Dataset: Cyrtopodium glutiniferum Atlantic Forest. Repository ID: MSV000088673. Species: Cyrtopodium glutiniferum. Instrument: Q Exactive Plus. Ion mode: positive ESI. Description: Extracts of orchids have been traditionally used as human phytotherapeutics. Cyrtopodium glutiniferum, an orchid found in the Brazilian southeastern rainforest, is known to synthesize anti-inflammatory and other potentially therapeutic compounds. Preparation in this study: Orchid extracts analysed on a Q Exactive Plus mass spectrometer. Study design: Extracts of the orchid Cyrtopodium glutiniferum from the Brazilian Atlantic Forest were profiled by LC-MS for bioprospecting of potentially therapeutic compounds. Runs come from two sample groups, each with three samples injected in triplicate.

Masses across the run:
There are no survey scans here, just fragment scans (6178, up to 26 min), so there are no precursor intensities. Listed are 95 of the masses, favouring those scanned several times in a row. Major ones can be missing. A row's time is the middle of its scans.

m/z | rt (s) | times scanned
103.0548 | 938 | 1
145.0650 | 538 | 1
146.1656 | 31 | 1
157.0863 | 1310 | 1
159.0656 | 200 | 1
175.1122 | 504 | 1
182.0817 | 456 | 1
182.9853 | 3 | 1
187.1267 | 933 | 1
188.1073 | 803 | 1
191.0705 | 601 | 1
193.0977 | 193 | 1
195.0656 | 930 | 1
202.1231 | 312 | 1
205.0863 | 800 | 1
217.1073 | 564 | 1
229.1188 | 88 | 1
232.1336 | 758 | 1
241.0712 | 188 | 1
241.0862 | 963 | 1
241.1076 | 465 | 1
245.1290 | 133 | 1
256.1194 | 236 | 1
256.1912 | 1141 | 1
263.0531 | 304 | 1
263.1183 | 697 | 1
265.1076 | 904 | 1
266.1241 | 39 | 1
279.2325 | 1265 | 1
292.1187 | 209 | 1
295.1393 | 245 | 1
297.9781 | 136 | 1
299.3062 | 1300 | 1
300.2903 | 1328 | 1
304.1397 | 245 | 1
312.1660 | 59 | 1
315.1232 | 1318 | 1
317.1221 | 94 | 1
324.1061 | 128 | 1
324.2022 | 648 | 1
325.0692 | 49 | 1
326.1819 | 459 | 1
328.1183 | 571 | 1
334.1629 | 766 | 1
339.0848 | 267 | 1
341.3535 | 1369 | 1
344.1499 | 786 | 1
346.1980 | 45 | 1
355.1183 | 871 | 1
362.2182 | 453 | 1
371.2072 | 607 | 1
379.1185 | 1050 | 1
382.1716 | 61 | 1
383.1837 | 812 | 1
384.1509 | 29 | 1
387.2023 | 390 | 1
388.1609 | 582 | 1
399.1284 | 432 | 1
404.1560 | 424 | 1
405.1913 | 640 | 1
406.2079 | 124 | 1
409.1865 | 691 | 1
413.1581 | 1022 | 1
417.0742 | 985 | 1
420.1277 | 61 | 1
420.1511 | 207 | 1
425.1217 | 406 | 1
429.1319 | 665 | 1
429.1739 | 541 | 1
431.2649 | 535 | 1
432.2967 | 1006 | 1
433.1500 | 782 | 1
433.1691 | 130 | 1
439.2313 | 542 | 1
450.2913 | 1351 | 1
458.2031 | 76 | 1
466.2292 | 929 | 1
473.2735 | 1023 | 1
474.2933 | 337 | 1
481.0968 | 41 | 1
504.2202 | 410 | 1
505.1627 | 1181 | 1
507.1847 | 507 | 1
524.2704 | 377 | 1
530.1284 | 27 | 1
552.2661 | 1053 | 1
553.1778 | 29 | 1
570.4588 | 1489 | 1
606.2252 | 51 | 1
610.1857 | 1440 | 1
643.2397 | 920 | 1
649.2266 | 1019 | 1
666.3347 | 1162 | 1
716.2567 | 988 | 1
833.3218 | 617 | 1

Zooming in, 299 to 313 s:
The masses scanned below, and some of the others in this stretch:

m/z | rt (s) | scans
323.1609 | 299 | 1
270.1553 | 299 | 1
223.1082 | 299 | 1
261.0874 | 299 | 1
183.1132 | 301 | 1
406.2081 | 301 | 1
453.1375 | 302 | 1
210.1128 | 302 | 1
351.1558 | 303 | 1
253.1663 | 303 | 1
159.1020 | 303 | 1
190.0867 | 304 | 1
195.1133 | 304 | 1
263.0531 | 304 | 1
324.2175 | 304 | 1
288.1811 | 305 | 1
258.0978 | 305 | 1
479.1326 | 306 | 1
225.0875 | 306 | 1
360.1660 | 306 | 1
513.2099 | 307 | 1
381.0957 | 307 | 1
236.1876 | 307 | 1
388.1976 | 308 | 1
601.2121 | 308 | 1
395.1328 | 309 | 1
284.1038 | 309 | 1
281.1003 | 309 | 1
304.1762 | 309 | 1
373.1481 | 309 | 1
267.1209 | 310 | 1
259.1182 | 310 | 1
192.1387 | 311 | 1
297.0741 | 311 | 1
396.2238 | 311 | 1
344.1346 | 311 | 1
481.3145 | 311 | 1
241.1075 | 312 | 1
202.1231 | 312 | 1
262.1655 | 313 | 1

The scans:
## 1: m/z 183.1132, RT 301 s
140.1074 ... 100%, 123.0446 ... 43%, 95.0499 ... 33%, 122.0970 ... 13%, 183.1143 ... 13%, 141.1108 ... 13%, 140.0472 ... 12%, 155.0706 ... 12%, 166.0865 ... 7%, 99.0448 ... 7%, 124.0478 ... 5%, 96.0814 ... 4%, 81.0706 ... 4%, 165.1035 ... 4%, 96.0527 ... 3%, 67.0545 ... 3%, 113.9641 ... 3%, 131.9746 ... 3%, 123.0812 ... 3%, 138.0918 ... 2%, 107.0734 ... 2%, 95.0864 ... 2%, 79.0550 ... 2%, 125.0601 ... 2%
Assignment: Ion C9H15N2O2+, likely [M+H]+ of C9H14N2O2; structure open. (p = 0.77).
Peak assignments:
183.1143: precursor
166.0865: C9H12NO2+ loss of NH3
140.1074: C8H14NO+ loss of HNCO
123.0446: C7H7O2+ loss of C2H8N2
122.0970: C8H12N+ loss of CH3NO2
99.0448: C5H7O2+ loss of C4H8N2
96.0814: C6H10N+ loss of C3H5NO2
95.0499: C6H7O+ loss of C3H8N2O

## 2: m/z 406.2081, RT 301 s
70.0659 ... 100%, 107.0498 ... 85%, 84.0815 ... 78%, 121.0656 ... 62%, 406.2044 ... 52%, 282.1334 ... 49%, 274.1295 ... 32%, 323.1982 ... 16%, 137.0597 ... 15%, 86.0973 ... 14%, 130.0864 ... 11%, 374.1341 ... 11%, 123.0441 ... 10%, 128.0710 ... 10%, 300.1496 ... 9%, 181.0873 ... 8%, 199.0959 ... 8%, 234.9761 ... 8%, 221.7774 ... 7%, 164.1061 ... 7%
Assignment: Small ions: 128.0710 C6H10NO2+, 121.0656 C8H9O+, 107.0498 C7H7O+, 86.0973 C5H12N+, 84.0815 C5H10N+, 70.0659 C4H8N+. Commonly read as 84.0815 (lysine or pipecolate immonium), 70.0659 (proline immonium), though other structures fit.

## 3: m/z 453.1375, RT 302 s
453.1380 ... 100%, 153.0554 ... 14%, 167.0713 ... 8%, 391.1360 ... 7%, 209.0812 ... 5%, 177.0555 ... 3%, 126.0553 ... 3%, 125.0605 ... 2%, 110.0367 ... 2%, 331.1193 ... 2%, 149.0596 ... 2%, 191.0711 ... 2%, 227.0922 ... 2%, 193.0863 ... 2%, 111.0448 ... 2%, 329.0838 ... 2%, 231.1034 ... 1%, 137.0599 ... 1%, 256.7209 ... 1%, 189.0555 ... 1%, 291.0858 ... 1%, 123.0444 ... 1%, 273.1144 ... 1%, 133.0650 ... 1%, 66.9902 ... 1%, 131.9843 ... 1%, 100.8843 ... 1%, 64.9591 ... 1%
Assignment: Best ion formula, uncertain: C19H26NaO11+. (p = 0.51).
Peak assignments:
453.1380: precursor
331.1193: C18H19O6+
291.0858: C13H16NaO6+
273.1144: C16H17O4+
231.1034: C14H15O3+
227.0922: C11H15O5+
209.0812: C11H13O4+
193.0863: C11H13O3+
191.0711: C11H11O3+
189.0555: C11H9O3+
177.0555: C10H9O3+
167.0713: C9H11O3+
153.0554: C8H9O3+
149.0596: C9H9O2+
137.0599: C8H9O2+
133.0650: C9H9O+
125.0605: C7H9O2+
123.0444: C7H7O2+
111.0448: C6H7O2+
110.0367: C6H6O2+•

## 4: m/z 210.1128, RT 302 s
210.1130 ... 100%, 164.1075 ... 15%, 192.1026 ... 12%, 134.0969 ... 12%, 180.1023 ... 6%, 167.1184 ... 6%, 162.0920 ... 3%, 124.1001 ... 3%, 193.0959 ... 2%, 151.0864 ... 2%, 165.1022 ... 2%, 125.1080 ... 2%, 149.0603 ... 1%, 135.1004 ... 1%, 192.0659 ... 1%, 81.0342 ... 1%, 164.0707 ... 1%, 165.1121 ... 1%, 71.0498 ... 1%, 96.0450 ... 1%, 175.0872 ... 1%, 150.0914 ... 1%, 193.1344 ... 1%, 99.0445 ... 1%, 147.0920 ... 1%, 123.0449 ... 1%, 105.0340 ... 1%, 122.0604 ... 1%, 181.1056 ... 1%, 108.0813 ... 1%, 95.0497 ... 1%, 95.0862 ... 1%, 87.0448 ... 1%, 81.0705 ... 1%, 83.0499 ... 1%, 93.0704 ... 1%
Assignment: Composition C11H16NO3+; not identified further. (p = 1.00).
Peak assignments:
210.1130: precursor
192.1026: C11H14NO2+ loss of H2O
180.1023: C10H14NO2+ loss of CH2O
164.1075: C10H14NO+ loss of CH2O2
164.0707: C9H10NO2+ loss of C2H6O
162.0920: C10H12NO+ loss of CH4O2
150.0914: C9H12NO+ loss of C2H4O2
149.0603: C9H9O2+ loss of C2H7NO
134.0969: C9H12N+ loss of C2H4O3
123.0449: C7H7O2+ loss of C4H9NO
122.0604: C7H8NO+ loss of C4H8O2
108.0813: C7H10N+
105.0340: C7H5O+
99.0445: C5H7O2+
96.0450: C5H6NO+
95.0862: C7H11+
95.0497: C6H7O+
93.0704: C7H9+
87.0448: C4H7O2+
83.0499: C5H7O+
81.0705: C6H9+
81.0342: C5H5O+
71.0498: C4H7O+

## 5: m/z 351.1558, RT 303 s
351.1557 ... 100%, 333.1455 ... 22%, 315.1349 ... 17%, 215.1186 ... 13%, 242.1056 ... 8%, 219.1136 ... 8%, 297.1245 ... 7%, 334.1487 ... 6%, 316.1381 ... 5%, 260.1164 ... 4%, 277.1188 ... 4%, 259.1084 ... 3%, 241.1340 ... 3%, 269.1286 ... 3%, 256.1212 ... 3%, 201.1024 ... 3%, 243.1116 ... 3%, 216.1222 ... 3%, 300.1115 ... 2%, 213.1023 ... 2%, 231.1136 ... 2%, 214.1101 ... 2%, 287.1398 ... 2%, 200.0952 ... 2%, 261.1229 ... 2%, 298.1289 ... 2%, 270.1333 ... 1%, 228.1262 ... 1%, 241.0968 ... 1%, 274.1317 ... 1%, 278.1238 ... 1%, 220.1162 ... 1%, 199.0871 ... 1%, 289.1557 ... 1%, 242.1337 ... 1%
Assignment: Composition C17H23N2O6+; not identified further. (p = 0.94).
Peak assignments:
351.1557: precursor
333.1455: C17H21N2O5+ loss of H2O
315.1349: C17H19N2O4+ loss of 2 H2O
300.1115: C16H16N2O4+•
297.1245: C17H17N2O3+ loss of 3 H2O
287.1398: C16H19N2O3+ loss of CH2O2 + H2O
277.1188: C14H17N2O4+ loss of C3H6O2
260.1164: C14H16N2O3+•
259.1084: C14H15N2O3+ loss of C3H8O3
256.1212: C15H16N2O2+•
242.1056: C14H14N2O2+•
241.1340: C15H17N2O+
231.1136: C13H15N2O2+
219.1136: C12H15N2O2+
215.1186: C13H15N2O+
201.1024: C12H13N2O+

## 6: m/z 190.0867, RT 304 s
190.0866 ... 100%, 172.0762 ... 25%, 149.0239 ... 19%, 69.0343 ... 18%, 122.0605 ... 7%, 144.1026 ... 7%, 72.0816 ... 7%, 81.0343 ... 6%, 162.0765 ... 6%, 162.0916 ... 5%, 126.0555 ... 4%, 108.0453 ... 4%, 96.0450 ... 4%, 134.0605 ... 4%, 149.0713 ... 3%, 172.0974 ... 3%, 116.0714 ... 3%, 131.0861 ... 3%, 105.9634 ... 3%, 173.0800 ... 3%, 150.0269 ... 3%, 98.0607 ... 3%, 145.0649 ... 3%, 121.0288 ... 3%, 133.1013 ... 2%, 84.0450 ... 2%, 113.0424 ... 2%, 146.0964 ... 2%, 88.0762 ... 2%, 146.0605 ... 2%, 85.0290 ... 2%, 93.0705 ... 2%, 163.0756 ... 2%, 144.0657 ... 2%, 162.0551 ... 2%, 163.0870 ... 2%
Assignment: Composition C11H12NO2+; not identified further. (p = 0.97).
Peak assignments:
190.0866: precursor
172.0762: C11H10NO+ loss of H2O
163.0756: C10H11O2+ loss of HCN
162.0916: C10H12NO+ loss of CO
162.0551: C9H8NO2+ loss of C2H4
146.0964: C10H12N+ loss of CO2
146.0605: C9H8NO+ loss of C2H4O
145.0649: C10H9O+ loss of CH3NO
134.0605: C8H8NO+ loss of C3H4O
131.0861: C10H11+ loss of CHNO2
126.0555: C6H8NO2+ loss of C5H4
122.0605: C7H8NO+ loss of C4H4O
121.0288: C7H5O2+ loss of C4H7N
108.0453: C6H6NO+ loss of C5H6O
98.0607: C5H8NO+ loss of C6H4O
96.0450: C5H6NO+ loss of C6H6O
93.0705: C7H9+ loss of C4H3NO2
85.0290: C4H5O2+
84.0450: C4H6NO+
81.0343: C5H5O+
69.0343: C4H5O+

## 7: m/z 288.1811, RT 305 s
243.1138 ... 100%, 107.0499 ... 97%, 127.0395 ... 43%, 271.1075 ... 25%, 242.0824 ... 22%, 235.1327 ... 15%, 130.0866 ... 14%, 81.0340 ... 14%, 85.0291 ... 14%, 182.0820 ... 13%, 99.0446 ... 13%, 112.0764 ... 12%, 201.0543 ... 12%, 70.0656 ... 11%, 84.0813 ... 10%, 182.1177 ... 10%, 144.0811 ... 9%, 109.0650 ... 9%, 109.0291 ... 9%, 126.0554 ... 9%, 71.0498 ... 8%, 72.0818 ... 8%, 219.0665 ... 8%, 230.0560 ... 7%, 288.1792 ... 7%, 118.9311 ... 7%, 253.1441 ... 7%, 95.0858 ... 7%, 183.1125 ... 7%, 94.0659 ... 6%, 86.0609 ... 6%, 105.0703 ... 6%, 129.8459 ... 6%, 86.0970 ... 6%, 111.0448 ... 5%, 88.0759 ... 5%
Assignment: Best ion formula, uncertain: C14H26NO5+. The call may need more than this one scan. (p = 0.64).
Peak assignments:
288.1792: precursor
253.1441: C14H21O4+ loss of H2O + NH3
182.1177: C10H16NO2+
127.0395: C6H7O3+
111.0448: C6H7O2+
109.0650: C7H9O+
109.0291: C6H5O2+
107.0499: C7H7O+
105.0703: C8H9+
99.0446: C5H7O2+
95.0858: C7H11+
85.0291: C4H5O2+
81.0340: C5H5O+
71.0498: C4H7O+

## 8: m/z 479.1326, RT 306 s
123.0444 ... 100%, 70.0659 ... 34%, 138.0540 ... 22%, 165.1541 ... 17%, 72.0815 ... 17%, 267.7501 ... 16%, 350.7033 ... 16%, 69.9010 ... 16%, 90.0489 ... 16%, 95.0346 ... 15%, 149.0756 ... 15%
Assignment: Small ions: 123.0444 C7H7O2+, 72.0815 C4H10N+, 70.0659 C4H8N+. Commonly read as 70.0659 (proline immonium), though other structures fit.

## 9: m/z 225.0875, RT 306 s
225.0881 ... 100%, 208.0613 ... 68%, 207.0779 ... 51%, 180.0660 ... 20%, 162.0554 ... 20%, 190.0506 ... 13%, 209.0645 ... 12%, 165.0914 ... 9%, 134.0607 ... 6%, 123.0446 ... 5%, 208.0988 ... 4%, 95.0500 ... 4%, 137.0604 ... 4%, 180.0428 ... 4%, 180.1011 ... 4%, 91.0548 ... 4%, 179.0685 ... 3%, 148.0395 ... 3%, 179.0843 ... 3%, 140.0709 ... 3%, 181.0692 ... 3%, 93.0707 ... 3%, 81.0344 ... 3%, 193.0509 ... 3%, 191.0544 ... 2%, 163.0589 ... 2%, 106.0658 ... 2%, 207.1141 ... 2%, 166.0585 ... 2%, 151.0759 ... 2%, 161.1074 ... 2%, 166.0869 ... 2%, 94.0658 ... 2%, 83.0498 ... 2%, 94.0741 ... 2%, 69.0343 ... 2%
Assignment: Ion C10H13N2O4+, likely [M+H]+ of C10H12N2O4; structure open. (p = 0.73).
Peak assignments:
225.0881: precursor
208.0613: C10H10NO4+ loss of NH3
207.0779: C10H11N2O3+ loss of H2O
190.0506: C10H8NO3+ loss of H2O + NH3
180.0660: C9H10NO3+ loss of CH3NO
162.0554: C9H8NO2+ loss of CH5NO2
148.0395: C8H6NO2+ loss of C2H7NO2
140.0709: C7H10NO2+ loss of C3H3NO2
137.0604: C8H9O2+ loss of C2H4N2O2
134.0607: C8H8NO+ loss of C2H5NO3
123.0446: C7H7O2+
95.0500: C6H7O+
93.0707: C7H9+
91.0548: C7H7+
81.0344: C5H5O+

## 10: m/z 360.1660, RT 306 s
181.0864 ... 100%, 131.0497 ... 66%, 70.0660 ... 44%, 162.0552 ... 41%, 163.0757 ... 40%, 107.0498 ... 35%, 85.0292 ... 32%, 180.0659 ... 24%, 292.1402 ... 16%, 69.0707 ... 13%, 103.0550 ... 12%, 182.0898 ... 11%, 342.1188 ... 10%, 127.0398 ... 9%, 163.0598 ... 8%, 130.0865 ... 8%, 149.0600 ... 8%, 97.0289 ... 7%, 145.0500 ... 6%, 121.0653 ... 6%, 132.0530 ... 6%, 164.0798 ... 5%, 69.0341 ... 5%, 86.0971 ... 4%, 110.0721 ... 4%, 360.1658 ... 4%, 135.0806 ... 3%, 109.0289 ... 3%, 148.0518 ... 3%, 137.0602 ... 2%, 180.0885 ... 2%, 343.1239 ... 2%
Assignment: Composition C16H26NO8+; not identified further. (p = 1.00).
Peak assignments:
360.1658: precursor
292.1402: C12H22NO7+ loss of C4H4O
181.0864: C10H13O3+
180.0659: C9H10NO3+
163.0757: C10H11O2+
162.0552: C9H8NO2+
149.0600: C9H9O2+
145.0500: C6H9O4+
131.0497: C9H7O+
127.0398: C6H7O3+
121.0653: C8H9O+
107.0498: C7H7O+
103.0550: C8H7+
97.0289: C5H5O2+
85.0292: C4H5O2+
69.0707: C5H9+
69.0341: C4H5O+

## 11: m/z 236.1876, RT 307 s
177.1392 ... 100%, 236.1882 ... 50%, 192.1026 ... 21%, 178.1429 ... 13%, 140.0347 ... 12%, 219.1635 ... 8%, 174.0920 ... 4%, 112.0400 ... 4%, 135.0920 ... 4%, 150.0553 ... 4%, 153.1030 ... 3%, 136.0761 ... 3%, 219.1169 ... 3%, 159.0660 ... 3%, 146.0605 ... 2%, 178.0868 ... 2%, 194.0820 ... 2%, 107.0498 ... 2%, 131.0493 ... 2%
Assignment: Ion C12H22N5+, likely [M+H]+ of C12H21N5; structure open. (p = 0.96).
Peak assignments:
236.1882: precursor
177.1392: C11H17N2+ loss of CH5N3
135.0920: C8H11N2+

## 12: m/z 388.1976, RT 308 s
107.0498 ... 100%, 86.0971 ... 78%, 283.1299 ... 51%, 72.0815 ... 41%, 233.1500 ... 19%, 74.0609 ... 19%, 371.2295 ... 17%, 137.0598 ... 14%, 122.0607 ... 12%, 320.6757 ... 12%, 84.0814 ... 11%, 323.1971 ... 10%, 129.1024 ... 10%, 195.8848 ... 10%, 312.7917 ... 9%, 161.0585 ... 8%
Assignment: Small ions: 122.0607 C7H8NO+, 107.0498 C7H7O+, 86.0971 C5H12N+, 84.0814 C5H10N+, 74.0609 C3H8NO+, 72.0815 C4H10N+. Commonly read as 86.0971 (leucine or isoleucine immonium), though other structures fit.

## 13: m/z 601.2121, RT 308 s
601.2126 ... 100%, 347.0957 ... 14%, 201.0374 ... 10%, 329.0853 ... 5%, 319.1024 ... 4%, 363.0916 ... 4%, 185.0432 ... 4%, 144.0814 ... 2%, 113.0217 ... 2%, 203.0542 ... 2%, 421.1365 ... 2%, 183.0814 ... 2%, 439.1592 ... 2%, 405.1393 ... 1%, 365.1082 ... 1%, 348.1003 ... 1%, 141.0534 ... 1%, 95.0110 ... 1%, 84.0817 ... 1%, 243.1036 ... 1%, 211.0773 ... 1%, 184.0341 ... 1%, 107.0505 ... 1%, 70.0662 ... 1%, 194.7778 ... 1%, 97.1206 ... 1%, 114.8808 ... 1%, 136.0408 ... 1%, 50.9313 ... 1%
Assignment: Ion C25H38NaO15+, likely [M+Na]+ of C25H38O15; structure open. (p = 0.89).
Peak assignments:
601.2126: precursor
439.1592: C19H28NaO10+
421.1365: C17H25O12+
405.1393: C15H26NaO11+
365.1082: C12H22NaO11+
363.0916: C12H20NaO11+
347.0957: C12H20NaO10+
329.0853: C12H18NaO9+
319.1024: C11H20NaO9+
243.1036: C15H15O3+
211.0773: C14H11O2+
203.0542: C6H12NaO6+
201.0374: C6H10NaO6+
185.0432: C6H10NaO5+
183.0814: C13H11O+
141.0534: C5H10NaO3+
113.0217: C3H6NaO3+
107.0505: C7H7O+
95.0110: C3H4NaO2+

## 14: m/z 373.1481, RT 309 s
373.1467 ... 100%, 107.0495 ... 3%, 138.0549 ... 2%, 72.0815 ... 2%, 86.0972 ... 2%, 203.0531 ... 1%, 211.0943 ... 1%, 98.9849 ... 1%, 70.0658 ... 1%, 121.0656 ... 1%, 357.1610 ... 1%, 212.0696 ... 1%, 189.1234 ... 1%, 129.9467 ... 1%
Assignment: Small ions: 121.0656 C8H9O+, 107.0495 C7H7O+, 86.0972 C5H12N+, 72.0815 C4H10N+, 70.0658 C4H8N+. Commonly read as 86.0972 (leucine or isoleucine immonium), 70.0658 (proline immonium), though other structures fit.

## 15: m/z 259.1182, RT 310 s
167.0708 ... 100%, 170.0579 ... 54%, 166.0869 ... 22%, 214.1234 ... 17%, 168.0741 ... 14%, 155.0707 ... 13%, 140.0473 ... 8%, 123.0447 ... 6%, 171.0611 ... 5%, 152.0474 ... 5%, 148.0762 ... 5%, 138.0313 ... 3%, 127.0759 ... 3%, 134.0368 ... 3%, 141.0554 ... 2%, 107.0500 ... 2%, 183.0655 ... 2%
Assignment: Ion C12H19O6+, likely [M+H]+ of C12H18O6; structure open. (p = 0.97). Likely class: Benzene and substituted derivatives.
Peak assignments:
170.0579: C8H10O4+•
167.0708: C9H11O3+ loss of C3H8O3
155.0707: C8H11O3+
123.0447: C7H7O2+

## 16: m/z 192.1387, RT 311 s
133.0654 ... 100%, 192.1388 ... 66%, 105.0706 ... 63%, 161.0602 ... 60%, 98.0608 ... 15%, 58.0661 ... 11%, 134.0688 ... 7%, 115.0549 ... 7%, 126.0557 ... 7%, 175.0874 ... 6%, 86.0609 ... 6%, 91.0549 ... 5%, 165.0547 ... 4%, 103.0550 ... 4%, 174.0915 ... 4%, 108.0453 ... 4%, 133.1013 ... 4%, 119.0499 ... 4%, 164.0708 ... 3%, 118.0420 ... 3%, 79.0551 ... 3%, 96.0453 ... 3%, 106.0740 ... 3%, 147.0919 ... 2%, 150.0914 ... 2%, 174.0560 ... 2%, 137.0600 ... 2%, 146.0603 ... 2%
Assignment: Composition C12H18NO+; not identified further. (p = 0.99).
Peak assignments:
192.1388: precursor
133.0654: C9H9O+ loss of C3H9N
115.0549: C9H7+
105.0706: C8H9+ loss of C4H9NO
103.0550: C8H7+ loss of C4H11NO
98.0608: C5H8NO+ loss of C7H10
91.0549: C7H7+
86.0609: C4H8NO+
58.0661: C3H8N+

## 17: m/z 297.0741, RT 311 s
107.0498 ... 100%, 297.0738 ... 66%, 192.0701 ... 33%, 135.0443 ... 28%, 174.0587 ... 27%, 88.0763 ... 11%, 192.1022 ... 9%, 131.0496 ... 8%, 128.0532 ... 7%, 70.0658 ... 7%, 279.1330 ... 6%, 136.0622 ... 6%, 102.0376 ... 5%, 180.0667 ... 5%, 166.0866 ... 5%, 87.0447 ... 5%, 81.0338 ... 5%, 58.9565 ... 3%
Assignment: Appears at about the same time as scan 15, and the two masses fit one molecule, C12H18O6, as [M+H]+ there and [M+K]+ here. That would make the ion C12H18KO6+.
Peak assignments:
297.0738: precursor
135.0443: C8H7O2+
131.0496: C9H7O+
107.0498: C7H7O+
87.0447: C4H7O2+
81.0338: C5H5O+

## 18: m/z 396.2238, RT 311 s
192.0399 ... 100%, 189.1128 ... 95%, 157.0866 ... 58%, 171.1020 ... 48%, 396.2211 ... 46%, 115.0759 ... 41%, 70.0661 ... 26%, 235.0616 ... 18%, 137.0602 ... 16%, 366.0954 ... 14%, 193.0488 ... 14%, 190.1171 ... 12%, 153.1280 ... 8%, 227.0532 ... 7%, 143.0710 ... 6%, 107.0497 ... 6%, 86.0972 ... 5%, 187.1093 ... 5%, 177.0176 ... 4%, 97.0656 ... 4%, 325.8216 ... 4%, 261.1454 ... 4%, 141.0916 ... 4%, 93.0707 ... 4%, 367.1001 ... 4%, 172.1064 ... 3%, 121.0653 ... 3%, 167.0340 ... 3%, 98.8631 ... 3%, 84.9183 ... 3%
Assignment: Small ions: 171.1020 C9H15O3+, 157.0866 C8H13O3+, 153.1280 C10H17O+, 143.0710 C7H11O3+, 115.0759 C6H11O2+, 107.0497 C7H7O+, 86.0972 C5H12N+.

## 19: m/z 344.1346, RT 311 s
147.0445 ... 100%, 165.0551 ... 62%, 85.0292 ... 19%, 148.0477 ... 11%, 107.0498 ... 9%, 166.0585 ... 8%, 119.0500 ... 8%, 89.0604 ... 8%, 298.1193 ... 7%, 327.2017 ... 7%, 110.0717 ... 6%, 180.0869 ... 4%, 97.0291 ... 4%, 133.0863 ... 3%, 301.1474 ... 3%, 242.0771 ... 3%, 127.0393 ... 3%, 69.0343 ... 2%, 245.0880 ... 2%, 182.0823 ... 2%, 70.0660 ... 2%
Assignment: Ion C15H22NO8+, likely [M+NH4]+ of C15H18O8; structure open. (p = 0.96). Likely class: Organooxygen compounds.
Peak assignments:
165.0551: C9H9O3+
147.0445: C9H7O2+
119.0500: C8H7O+
107.0498: C7H7O+
89.0604: C4H9O2+
85.0292: C4H5O2+

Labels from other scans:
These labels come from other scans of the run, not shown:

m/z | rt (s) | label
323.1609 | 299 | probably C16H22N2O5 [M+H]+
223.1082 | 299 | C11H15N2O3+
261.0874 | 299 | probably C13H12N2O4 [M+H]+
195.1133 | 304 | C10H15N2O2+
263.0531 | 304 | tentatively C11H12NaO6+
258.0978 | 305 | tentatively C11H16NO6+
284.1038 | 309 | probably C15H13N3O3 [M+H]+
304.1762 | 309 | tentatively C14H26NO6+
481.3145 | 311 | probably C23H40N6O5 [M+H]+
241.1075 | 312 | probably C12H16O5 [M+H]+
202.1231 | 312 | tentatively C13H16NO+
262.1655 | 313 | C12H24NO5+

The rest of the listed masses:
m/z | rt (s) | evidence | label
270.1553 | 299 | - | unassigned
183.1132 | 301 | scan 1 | probably C9H14N2O2 [M+H]+
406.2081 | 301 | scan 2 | unassigned
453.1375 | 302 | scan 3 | tentatively C19H26NaO11+
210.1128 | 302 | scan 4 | C11H16NO3+
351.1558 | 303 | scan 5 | C17H23N2O6+
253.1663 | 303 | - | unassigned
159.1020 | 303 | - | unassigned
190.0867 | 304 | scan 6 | C11H12NO2+
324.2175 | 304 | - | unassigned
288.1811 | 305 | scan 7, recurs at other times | tentatively C14H26NO5+ (perhaps background, or a peak's tail)
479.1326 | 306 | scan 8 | unassigned
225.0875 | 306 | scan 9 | probably C10H12N2O4 [M+H]+
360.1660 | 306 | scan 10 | C16H26NO8+
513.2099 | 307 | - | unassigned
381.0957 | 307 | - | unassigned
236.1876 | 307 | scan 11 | probably C12H21N5 [M+H]+
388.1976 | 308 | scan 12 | unassigned
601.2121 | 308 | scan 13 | probably C25H38O15 [M+Na]+
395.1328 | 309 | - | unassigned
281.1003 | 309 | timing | probably [M+Na]+ of the molecule that gives 259.1182 (C12H18O6)
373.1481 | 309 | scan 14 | unassigned
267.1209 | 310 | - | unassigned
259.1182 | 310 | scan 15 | probably C12H18O6 [M+H]+
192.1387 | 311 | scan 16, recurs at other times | C12H18NO+ (perhaps background, or a peak's tail)
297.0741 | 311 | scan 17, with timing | probably [M+K]+ of the molecule that gives 259.1182 (C12H18O6)
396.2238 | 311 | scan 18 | unassigned
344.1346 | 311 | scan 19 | probably C15H18O8 [M+NH4]+

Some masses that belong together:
- At 310 s, 3 masses probably come from one molecule, C12H18O6: 259.1182 [M+H]+, 281.1003 [M+Na]+ and 297.0741 [M+K]+.